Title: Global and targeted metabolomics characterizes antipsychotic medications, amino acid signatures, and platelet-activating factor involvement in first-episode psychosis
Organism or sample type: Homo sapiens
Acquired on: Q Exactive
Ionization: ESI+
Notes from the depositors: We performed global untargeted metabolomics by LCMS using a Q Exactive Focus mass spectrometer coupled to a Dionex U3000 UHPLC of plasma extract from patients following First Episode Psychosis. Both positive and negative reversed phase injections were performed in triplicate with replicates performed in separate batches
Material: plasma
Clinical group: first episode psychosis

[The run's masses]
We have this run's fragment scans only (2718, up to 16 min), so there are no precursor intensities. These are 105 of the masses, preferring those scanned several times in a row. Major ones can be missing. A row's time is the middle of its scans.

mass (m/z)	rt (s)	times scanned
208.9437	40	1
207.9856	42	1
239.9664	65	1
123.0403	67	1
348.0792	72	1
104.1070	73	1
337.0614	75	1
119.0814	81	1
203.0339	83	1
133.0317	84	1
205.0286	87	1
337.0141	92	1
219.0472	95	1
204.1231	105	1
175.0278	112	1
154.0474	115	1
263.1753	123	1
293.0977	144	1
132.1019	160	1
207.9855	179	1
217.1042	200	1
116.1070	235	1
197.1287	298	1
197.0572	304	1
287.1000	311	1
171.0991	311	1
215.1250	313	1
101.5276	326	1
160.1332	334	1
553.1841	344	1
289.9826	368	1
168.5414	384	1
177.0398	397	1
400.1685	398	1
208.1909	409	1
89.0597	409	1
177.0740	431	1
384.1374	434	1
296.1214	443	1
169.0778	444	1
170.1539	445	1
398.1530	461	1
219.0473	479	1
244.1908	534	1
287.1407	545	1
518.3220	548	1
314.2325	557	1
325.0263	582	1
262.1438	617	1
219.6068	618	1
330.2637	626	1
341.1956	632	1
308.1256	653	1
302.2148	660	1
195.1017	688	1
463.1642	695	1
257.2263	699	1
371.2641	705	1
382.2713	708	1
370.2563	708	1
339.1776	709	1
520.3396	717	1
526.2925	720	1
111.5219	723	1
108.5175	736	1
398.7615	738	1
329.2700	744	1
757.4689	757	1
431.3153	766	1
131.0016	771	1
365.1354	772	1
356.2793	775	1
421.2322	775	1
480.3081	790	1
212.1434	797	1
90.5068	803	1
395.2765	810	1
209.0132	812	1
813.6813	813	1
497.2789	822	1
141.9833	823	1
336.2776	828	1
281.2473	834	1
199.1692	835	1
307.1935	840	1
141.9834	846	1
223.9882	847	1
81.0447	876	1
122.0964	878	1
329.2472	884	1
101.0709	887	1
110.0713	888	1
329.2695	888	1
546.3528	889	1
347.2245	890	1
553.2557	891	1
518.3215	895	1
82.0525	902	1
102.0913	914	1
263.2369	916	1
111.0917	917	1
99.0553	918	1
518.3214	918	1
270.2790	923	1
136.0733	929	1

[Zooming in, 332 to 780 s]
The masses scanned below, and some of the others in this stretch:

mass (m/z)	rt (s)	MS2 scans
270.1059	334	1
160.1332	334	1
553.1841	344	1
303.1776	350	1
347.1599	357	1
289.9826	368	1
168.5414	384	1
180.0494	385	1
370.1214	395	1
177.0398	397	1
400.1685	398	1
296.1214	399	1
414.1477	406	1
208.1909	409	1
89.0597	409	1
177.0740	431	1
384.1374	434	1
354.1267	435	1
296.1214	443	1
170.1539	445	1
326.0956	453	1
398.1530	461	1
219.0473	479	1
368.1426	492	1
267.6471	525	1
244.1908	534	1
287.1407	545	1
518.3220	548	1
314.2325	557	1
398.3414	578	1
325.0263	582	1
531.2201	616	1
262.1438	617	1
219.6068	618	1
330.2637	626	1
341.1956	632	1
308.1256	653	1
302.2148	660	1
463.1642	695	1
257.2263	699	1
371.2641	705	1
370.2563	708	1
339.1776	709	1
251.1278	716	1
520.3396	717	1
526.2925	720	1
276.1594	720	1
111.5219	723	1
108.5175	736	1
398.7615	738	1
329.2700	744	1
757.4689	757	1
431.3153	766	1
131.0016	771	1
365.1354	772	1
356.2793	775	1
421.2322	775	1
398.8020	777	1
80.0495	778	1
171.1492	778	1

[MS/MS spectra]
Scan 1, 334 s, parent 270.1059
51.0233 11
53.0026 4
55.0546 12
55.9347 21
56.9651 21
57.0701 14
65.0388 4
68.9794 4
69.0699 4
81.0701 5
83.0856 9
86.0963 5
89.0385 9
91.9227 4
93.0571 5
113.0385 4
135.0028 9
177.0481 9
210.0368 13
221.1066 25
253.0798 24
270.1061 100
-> Ion formula probably C15H16N3S+. A better scan would help confirm this. Confidence 0.70.
Annotated peaks: 51.0233 = C4H3+; 55.0546 = C4H7+; 57.0701 = C4H9+; 65.0388 = C5H5+; 68.9794 = C3HS+; 69.0699 = C5H9+; 81.0701 = C6H9+ (C9H7N3S lost); 83.0856 = C6H11+ (C9H5N3S lost); 89.0385 = C7H5+ (C8H11N3S lost); 93.0571 = C6H7N+•; 113.0385 = C9H5+ (C6H11N3S lost); 177.0481 = C9H9N2S+ (C6H7N lost); 210.0368 = C13H8NS+ (C2H8N2 lost); 221.1066 = C15H13N2+ (H3NS lost); 253.0798 = C15H13N2S+ (NH3 lost); 270.1061 = C15H16N3S+ precursor

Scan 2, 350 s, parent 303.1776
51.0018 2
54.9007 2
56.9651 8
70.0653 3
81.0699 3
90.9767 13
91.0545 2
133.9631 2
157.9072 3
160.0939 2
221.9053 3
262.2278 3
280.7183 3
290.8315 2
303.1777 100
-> Fragments with one fitting formula: 91.0545 C7H7+, 81.0699 C6H9+, 70.0653 C4H8N+. Often a marker: 70.0653 (proline immonium); isomers are possible.

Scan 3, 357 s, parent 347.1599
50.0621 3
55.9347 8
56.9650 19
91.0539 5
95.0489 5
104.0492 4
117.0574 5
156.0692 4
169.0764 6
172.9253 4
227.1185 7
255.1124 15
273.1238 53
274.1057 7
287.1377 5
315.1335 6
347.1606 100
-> Ion formula probably C18H23N2O5+. This spectrum alone may not be enough to confirm it. Confidence 0.51.
Annotated peaks: 91.0539 = C7H7+; 95.0489 = C6H7O+; 104.0492 = C7H6N+; 169.0764 = C11H9N2+ (C7H14O5 lost); 227.1185 = C14H15N2O+ (C4H8O4 lost); 255.1124 = C15H15N2O2+ (C3H8O3 lost); 273.1238 = C15H17N2O3+ (C3H6O2 lost); 287.1377 = C16H19N2O3+ (C2H4O2 lost); 315.1335 = C17H19N2O4+ (CH4O lost); 347.1606 = C18H23N2O5+ precursor

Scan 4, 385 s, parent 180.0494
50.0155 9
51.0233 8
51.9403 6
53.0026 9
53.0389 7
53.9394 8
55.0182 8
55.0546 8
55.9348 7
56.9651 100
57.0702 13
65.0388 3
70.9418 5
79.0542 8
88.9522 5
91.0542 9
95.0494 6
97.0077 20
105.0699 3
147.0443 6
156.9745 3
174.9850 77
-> Fragments with one fitting formula: 95.0494 C6H7O+, 91.0542 C7H7+, 79.0542 C6H7+, 55.0546 C4H7+, 55.0182 C3H3O+, 53.0389 C4H5+, 51.0233 C4H3+.

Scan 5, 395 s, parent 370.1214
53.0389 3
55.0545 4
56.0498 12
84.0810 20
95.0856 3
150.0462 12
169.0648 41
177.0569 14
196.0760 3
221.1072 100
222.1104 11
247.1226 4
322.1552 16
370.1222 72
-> C19H20N3O3S+; most likely C19H19N3O3S as [M+H]+. No structure assigned. Confidence 0.80.
Annotated peaks: 55.0545 = C4H7+; 56.0498 = C3H6N+; 84.0810 = C5H10N+; 221.1072 = C15H13N2+ (C4H7NO3S lost); 322.1552 = C19H20N3O2+ (OS lost); 370.1222 = C19H20N3O3S+ precursor

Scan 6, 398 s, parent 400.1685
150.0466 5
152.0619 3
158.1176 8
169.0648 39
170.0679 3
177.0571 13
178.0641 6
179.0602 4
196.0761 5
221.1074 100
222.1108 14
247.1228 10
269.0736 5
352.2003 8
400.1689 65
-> [M+H]+ of C21H25N3O3S. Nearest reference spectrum Quetiapine Sulfoxide, C1(N2CCN(CCOCCO)CC2)=Nc2ccccc2S(=O)c2ccccc21; the fit is partial, so an isomer is as likely. Compound class: Organoheterocyclic compounds / Benzothiazepines.
Annotated peaks: 158.1176 = C8H16NO2+; 178.0641 = C5H12N3O2S+; 221.1074 = C15H13N2+ (C6H13NO3S lost); 247.1228 = C17H15N2+ (C4H11NO3S lost); 269.0736 = C15H13N2OS+ (C6H13NO2 lost); 352.2003 = C21H26N3O2+ (OS lost); 400.1689 = C21H26N3O3S+ precursor

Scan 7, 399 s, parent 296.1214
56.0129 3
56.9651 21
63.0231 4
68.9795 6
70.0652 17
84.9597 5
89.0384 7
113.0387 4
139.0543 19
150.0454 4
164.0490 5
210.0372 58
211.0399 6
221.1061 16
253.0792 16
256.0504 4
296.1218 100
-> [M+H]+ of C17H17N3S: c1ccc2c(c1)N=C(N1CCNCC1)c1ccccc1S2, or an isomer much like it. Confidence 0.99. Class: Benzothiazepines.
Annotated peaks: 63.0231 = C5H3+; 68.9795 = C3HS+; 70.0652 = C4H8N+; 89.0384 = C7H5+; 113.0387 = C9H5+ (C8H13N3S lost); 139.0543 = C11H7+ (C6H11N3S lost); 210.0372 = C13H8NS+ (C4H10N2 lost); 253.0792 = C15H13N2S+ (C2H5N lost); 296.1218 = C17H18N3S+ precursor
Structure candidates for C17H17N3S [M+H]+, most likely first: c1ccc2c(c1)N=C(N1CCNCC1)c1ccccc1S2, p=0.46; none of these, p=0.54

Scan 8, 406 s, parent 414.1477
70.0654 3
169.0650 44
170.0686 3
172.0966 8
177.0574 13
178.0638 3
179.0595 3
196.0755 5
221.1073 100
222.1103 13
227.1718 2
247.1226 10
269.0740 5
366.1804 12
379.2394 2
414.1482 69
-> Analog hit: Quetiapine Sulfoxide | O=S1c2ccccc2N=C(N2CCN(CCOCCO)CC2)c2ccccc21 | [M+H]+ | delta +13.9793 | +O -H2. Ion C21H24N3O4S+, neutral C21H23N3O4S. The formula is firmer than the structure.
Annotated peaks: 70.0654 = C4H8N+; 172.0966 = C8H14NO3+; 178.0638 = C5H12N3O2S+; 221.1073 = C15H13N2+ (C6H11NO4S lost); 247.1226 = C17H15N2+ (C4H9NO4S lost); 269.0740 = C15H13N2OS+ (C6H11NO3 lost); 366.1804 = C21H24N3O3+ (OS lost); 414.1482 = C21H24N3O4S+ precursor

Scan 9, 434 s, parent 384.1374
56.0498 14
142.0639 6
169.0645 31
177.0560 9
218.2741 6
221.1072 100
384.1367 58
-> Ion formula C20H22N3O3S+; adduct and structure open. Confidence 0.91.
Annotated peaks: 56.0498 = C3H6N+; 221.1072 = C15H13N2+ (C5H9NO3S lost); 384.1367 = C20H22N3O3S+ precursor

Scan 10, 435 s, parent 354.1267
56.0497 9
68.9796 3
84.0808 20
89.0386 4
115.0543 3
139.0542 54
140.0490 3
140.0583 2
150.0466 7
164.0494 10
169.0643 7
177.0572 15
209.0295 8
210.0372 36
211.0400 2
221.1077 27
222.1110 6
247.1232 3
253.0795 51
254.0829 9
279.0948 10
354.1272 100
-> C19H20N3O2S+; most likely C19H19N3O2S as [M+H]+. No structure assigned. Confidence 0.98. Class: Benzothiazepines.
Annotated peaks: 56.0497 = C3H6N+; 68.9796 = C3HS+; 84.0808 = C5H10N+; 89.0386 = C7H5+; 115.0543 = C9H7+; 169.0643 = C12H9O+ (C7H11N3OS lost); 209.0295 = C13H7NS+•; 210.0372 = C13H8NS+ (C6H12N2O2 lost); 221.1077 = C15H13N2+ (C4H7NO2S lost); 247.1232 = C17H15N2+ (C2H5NO2S lost); 253.0795 = C15H13N2S+ (C4H7NO2 lost); 279.0948 = C17H15N2S+ (C2H5NO2 lost); 354.1272 = C19H20N3O2S+ precursor
Structure candidates for C19H19N3O2S [M+H]+, most likely first: O=C(O)CN1CCN(C2=Nc3ccccc3Sc3ccccc32)CC1 (in silico), p=0.19; none of these, p=0.81

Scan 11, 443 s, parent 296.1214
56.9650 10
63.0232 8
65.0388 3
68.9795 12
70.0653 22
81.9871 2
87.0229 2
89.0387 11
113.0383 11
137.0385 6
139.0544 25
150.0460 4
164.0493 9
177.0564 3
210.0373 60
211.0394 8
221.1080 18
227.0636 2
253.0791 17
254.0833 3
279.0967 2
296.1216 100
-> Level 3: C17H17N3S | [M+H]+ | c1ccc2c(c1)N=C(N1CCNCC1)c1ccccc1S2 or isomer. Class: Organoheterocyclic compounds / Benzothiazepines.
Annotated peaks: 70.0653 = C4H8N+; 210.0373 = C13H8NS+ (C4H10N2 lost); 221.1080 = C15H13N2+ (C2H5NS lost); 227.0636 = C13H11N2S+ (C4H7N lost); 253.0791 = C15H13N2S+ (C2H5N lost); 296.1216 = C17H18N3S+ precursor

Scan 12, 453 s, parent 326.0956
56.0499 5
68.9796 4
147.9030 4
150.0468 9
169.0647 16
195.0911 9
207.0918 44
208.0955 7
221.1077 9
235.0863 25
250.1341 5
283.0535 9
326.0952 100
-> Ion formula C17H16N3O2S+; adduct and structure open. Confidence 0.90.
Annotated peaks: 56.0499 = C3H6N+; 68.9796 = C3HS+; 169.0647 = C12H9O+ (C5H7N3OS lost); 195.0911 = C13H11N2+ (C4H5NO2S lost); 207.0918 = C14H11N2+ (C3H5NO2S lost); 221.1077 = C15H13N2+ (C2H3NO2S lost); 235.0863 = C15H11N2O+ (C2H5NOS lost); 250.1341 = C16H16N3+ (CO2S lost); 283.0535 = C15H11N2O2S+ (C2H5N lost); 326.0952 = C17H16N3O2S+ precursor

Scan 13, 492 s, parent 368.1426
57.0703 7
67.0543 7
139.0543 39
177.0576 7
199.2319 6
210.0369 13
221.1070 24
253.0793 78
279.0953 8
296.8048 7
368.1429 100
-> [M+H]+ of C20H21N3O2S; a weak lead is O=C(O)CCN1CCN(C2=Nc3ccccc3Sc3ccccc32)CC1 or something close to it. Confidence 0.52. Class: Benzothiazepines.
Annotated peaks: 57.0703 = C4H9+; 67.0543 = C5H7+; 210.0369 = C13H8NS+ (C7H14N2O2 lost); 221.1070 = C15H13N2+ (C5H9NO2S lost); 253.0793 = C15H13N2S+ (C5H9NO2 lost); 279.0953 = C17H15N2S+ (C3H7NO2 lost); 368.1429 = C20H22N3O2S+ precursor
Structure candidates for C20H21N3O2S [M+H]+, most likely first: O=C(O)CCN1CCN(C2=Nc3ccccc3Sc3ccccc32)CC1, p=0.29; COC(=O)CN1CCN(C2=Nc3ccccc3Sc3ccccc32)CC1 (in silico), p=0.08; none of these, p=0.63

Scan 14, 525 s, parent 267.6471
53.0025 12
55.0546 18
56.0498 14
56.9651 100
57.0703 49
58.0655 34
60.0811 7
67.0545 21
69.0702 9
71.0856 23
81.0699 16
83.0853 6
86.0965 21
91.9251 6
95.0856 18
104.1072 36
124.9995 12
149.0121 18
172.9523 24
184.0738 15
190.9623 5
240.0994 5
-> Fragments with one fitting formula: 67.0545 C5H7+, 60.0811 C3H10N+, 58.0655 C3H8N+, 57.0703 C4H9+, 56.0498 C3H6N+, 55.0546 C4H7+.

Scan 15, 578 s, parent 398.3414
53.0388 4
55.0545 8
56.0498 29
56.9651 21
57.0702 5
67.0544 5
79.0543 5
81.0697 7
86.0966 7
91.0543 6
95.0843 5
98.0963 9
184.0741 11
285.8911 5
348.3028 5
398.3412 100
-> Fragments with one fitting formula: 98.0963 C6H12N+, 91.0543 C7H7+, 86.0966 C5H12N+, 81.0697 C6H9+, 79.0543 C6H7+, 67.0544 C5H7+, 57.0702 C4H9+, 56.0498 C3H6N+, 55.0545 C4H7+, 53.0388 C4H5+. Often a marker: 91.0543 (benzyl or tropylium); isomers are possible.

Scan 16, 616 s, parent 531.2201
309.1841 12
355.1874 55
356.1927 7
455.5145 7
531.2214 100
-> C26H36NaO10+; most likely C26H36O10 as [M+Na]+. No structure assigned. Confidence 0.98.
Annotated peaks: 355.1874 = C20H28NaO4+ (C6H8O6 lost); 531.2214 = C26H36NaO10+ precursor

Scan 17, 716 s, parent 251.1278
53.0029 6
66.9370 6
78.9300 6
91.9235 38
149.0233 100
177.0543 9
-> C14H19O4+; most likely C14H18O4 as [M+H]+. No structure assigned. Confidence 0.95. Class: Benzene and substituted derivatives.
Annotated peaks: 53.0029 = C3HO+ (C11H18O3 lost); 149.0233 = C8H5O3+ (C6H14O lost); 177.0543 = C10H9O3+ (C4H10O lost)
Structure candidates for C14H18O4 [M+H]+, most likely first: Diisopropyl phthalate, CC(C)OC(=O)c1ccccc1C(=O)OC(C)C, p=0.28; Monohexyl Phthalate, CCCCCCOC(=O)c1ccccc1C(=O)O, p=0.05; Dipropyl phthalate, CCCOC(=O)c1ccccc1C(=O)OCCC, p=0.05; none of these, p=0.62

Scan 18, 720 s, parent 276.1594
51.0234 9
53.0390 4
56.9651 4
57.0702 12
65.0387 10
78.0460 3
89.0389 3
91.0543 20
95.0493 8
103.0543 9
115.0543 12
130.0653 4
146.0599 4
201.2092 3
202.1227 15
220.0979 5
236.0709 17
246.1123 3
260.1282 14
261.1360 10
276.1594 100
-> C16H22NO3+; most likely C16H21NO3 as [M+H]+. No structure assigned. Confidence 0.94. Class: Benzoxazoles.
Annotated peaks: 51.0234 = C4H3+; 53.0390 = C4H5+; 57.0702 = C4H9+; 65.0387 = C5H5+; 78.0460 = C6H6+•; 89.0389 = C7H5+ (C9H17NO3 lost); 91.0543 = C7H7+ (C9H15NO3 lost); 95.0493 = C6H7O+ (C10H15NO2 lost); 103.0543 = C8H7+ (C8H15NO3 lost); 115.0543 = C9H7+ (C7H15NO3 lost); 130.0653 = C9H8N+ (C7H14O3 lost); 146.0599 = C9H8NO+ (C7H14O2 lost); 202.1227 = C13H16NO+ (C3H6O2 lost); 220.0979 = C12H14NO3+ (C4H8 lost); 246.1123 = C14H16NO3+ (C2H6 lost); 260.1282 = C15H18NO3+ (CH4 lost); 261.1360 = C15H19NO3+•; 276.1594 = C16H22NO3+ precursor

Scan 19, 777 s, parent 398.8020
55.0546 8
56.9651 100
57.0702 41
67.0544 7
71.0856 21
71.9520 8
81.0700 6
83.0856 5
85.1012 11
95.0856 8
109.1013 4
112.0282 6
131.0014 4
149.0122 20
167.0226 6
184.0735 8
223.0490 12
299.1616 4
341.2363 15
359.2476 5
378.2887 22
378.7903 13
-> Fragments with one fitting formula: 95.0856 C7H11+, 85.1012 C6H13+, 81.0700 C6H9+, 71.0856 C5H11+, 67.0544 C5H7+, 57.0702 C4H9+, 55.0546 C4H7+.

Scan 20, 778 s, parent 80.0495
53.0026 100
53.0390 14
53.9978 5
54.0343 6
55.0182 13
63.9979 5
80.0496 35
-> Ion formula probably C5H6N+. This spectrum alone may not be enough to confirm it. Some main peaks are unassigned, so the spectrum may be mixed.

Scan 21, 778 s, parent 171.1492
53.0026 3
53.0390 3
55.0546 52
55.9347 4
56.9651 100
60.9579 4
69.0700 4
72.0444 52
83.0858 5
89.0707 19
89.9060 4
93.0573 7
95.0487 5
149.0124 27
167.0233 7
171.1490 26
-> Ion formula probably C9H19N2O+. May be an in-source fragment.

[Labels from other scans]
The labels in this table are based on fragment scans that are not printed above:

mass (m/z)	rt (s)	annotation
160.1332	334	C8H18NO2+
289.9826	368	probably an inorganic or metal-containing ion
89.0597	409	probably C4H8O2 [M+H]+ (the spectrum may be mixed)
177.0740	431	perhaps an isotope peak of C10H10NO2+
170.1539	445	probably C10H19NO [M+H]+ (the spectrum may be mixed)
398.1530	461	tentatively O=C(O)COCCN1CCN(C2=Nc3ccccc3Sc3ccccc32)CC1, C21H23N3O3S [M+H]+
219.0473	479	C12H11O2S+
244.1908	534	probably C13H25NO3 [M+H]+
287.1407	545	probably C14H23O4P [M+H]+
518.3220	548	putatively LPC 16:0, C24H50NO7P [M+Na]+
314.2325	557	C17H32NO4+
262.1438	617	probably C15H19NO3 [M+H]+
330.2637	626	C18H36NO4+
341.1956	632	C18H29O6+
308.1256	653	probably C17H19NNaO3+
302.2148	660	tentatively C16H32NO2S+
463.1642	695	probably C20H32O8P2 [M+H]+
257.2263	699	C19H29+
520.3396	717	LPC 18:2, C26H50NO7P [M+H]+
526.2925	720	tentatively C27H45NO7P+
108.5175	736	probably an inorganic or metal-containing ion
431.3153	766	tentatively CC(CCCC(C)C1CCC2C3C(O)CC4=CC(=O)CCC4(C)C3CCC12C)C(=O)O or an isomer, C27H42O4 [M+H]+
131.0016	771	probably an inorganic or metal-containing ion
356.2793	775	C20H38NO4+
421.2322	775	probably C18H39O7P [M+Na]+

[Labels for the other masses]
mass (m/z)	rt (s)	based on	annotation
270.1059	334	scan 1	tentatively C15H16N3S+
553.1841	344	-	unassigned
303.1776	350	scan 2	unassigned
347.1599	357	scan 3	tentatively C18H23N2O5+
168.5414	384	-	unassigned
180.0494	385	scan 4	unassigned
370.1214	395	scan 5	probably C19H19N3O3S [M+H]+
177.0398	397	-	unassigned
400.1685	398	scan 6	tentatively Quetiapine Sulfoxide or an isomer, C21H25N3O3S [M+H]+
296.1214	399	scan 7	c1ccc2c(c1)N=C(N1CCNCC1)c1ccccc1S2 or an isomer, C17H17N3S [M+H]+
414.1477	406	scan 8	probably C21H23N3O4S [M+H]+
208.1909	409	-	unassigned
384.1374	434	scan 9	C20H22N3O3S+
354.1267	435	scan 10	probably C19H19N3O2S [M+H]+
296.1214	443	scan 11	tentatively c1ccc2c(c1)N=C(N1CCNCC1)c1ccccc1S2 or an isomer, C17H17N3S [M+H]+
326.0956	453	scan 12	C17H16N3O2S+
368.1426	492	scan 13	tentatively O=C(O)CCN1CCN(C2=Nc3ccccc3Sc3ccccc32)CC1 or an isomer, C20H21N3O2S [M+H]+
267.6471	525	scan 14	unassigned
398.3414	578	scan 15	unassigned
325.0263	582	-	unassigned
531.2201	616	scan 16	probably C26H36O10 [M+Na]+
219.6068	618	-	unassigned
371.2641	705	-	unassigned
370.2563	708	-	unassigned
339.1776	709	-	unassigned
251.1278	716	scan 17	probably C14H18O4 [M+H]+
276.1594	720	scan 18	probably C16H21NO3 [M+H]+
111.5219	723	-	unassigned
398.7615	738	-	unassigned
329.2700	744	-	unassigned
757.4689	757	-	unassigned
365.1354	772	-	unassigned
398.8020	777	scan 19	unassigned
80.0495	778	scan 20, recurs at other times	tentatively C5H6N+ (the spectrum may be mixed) (perhaps background, or a peak's tail)
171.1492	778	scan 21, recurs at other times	tentatively C9H19N2O+ (perhaps background, or a peak's tail)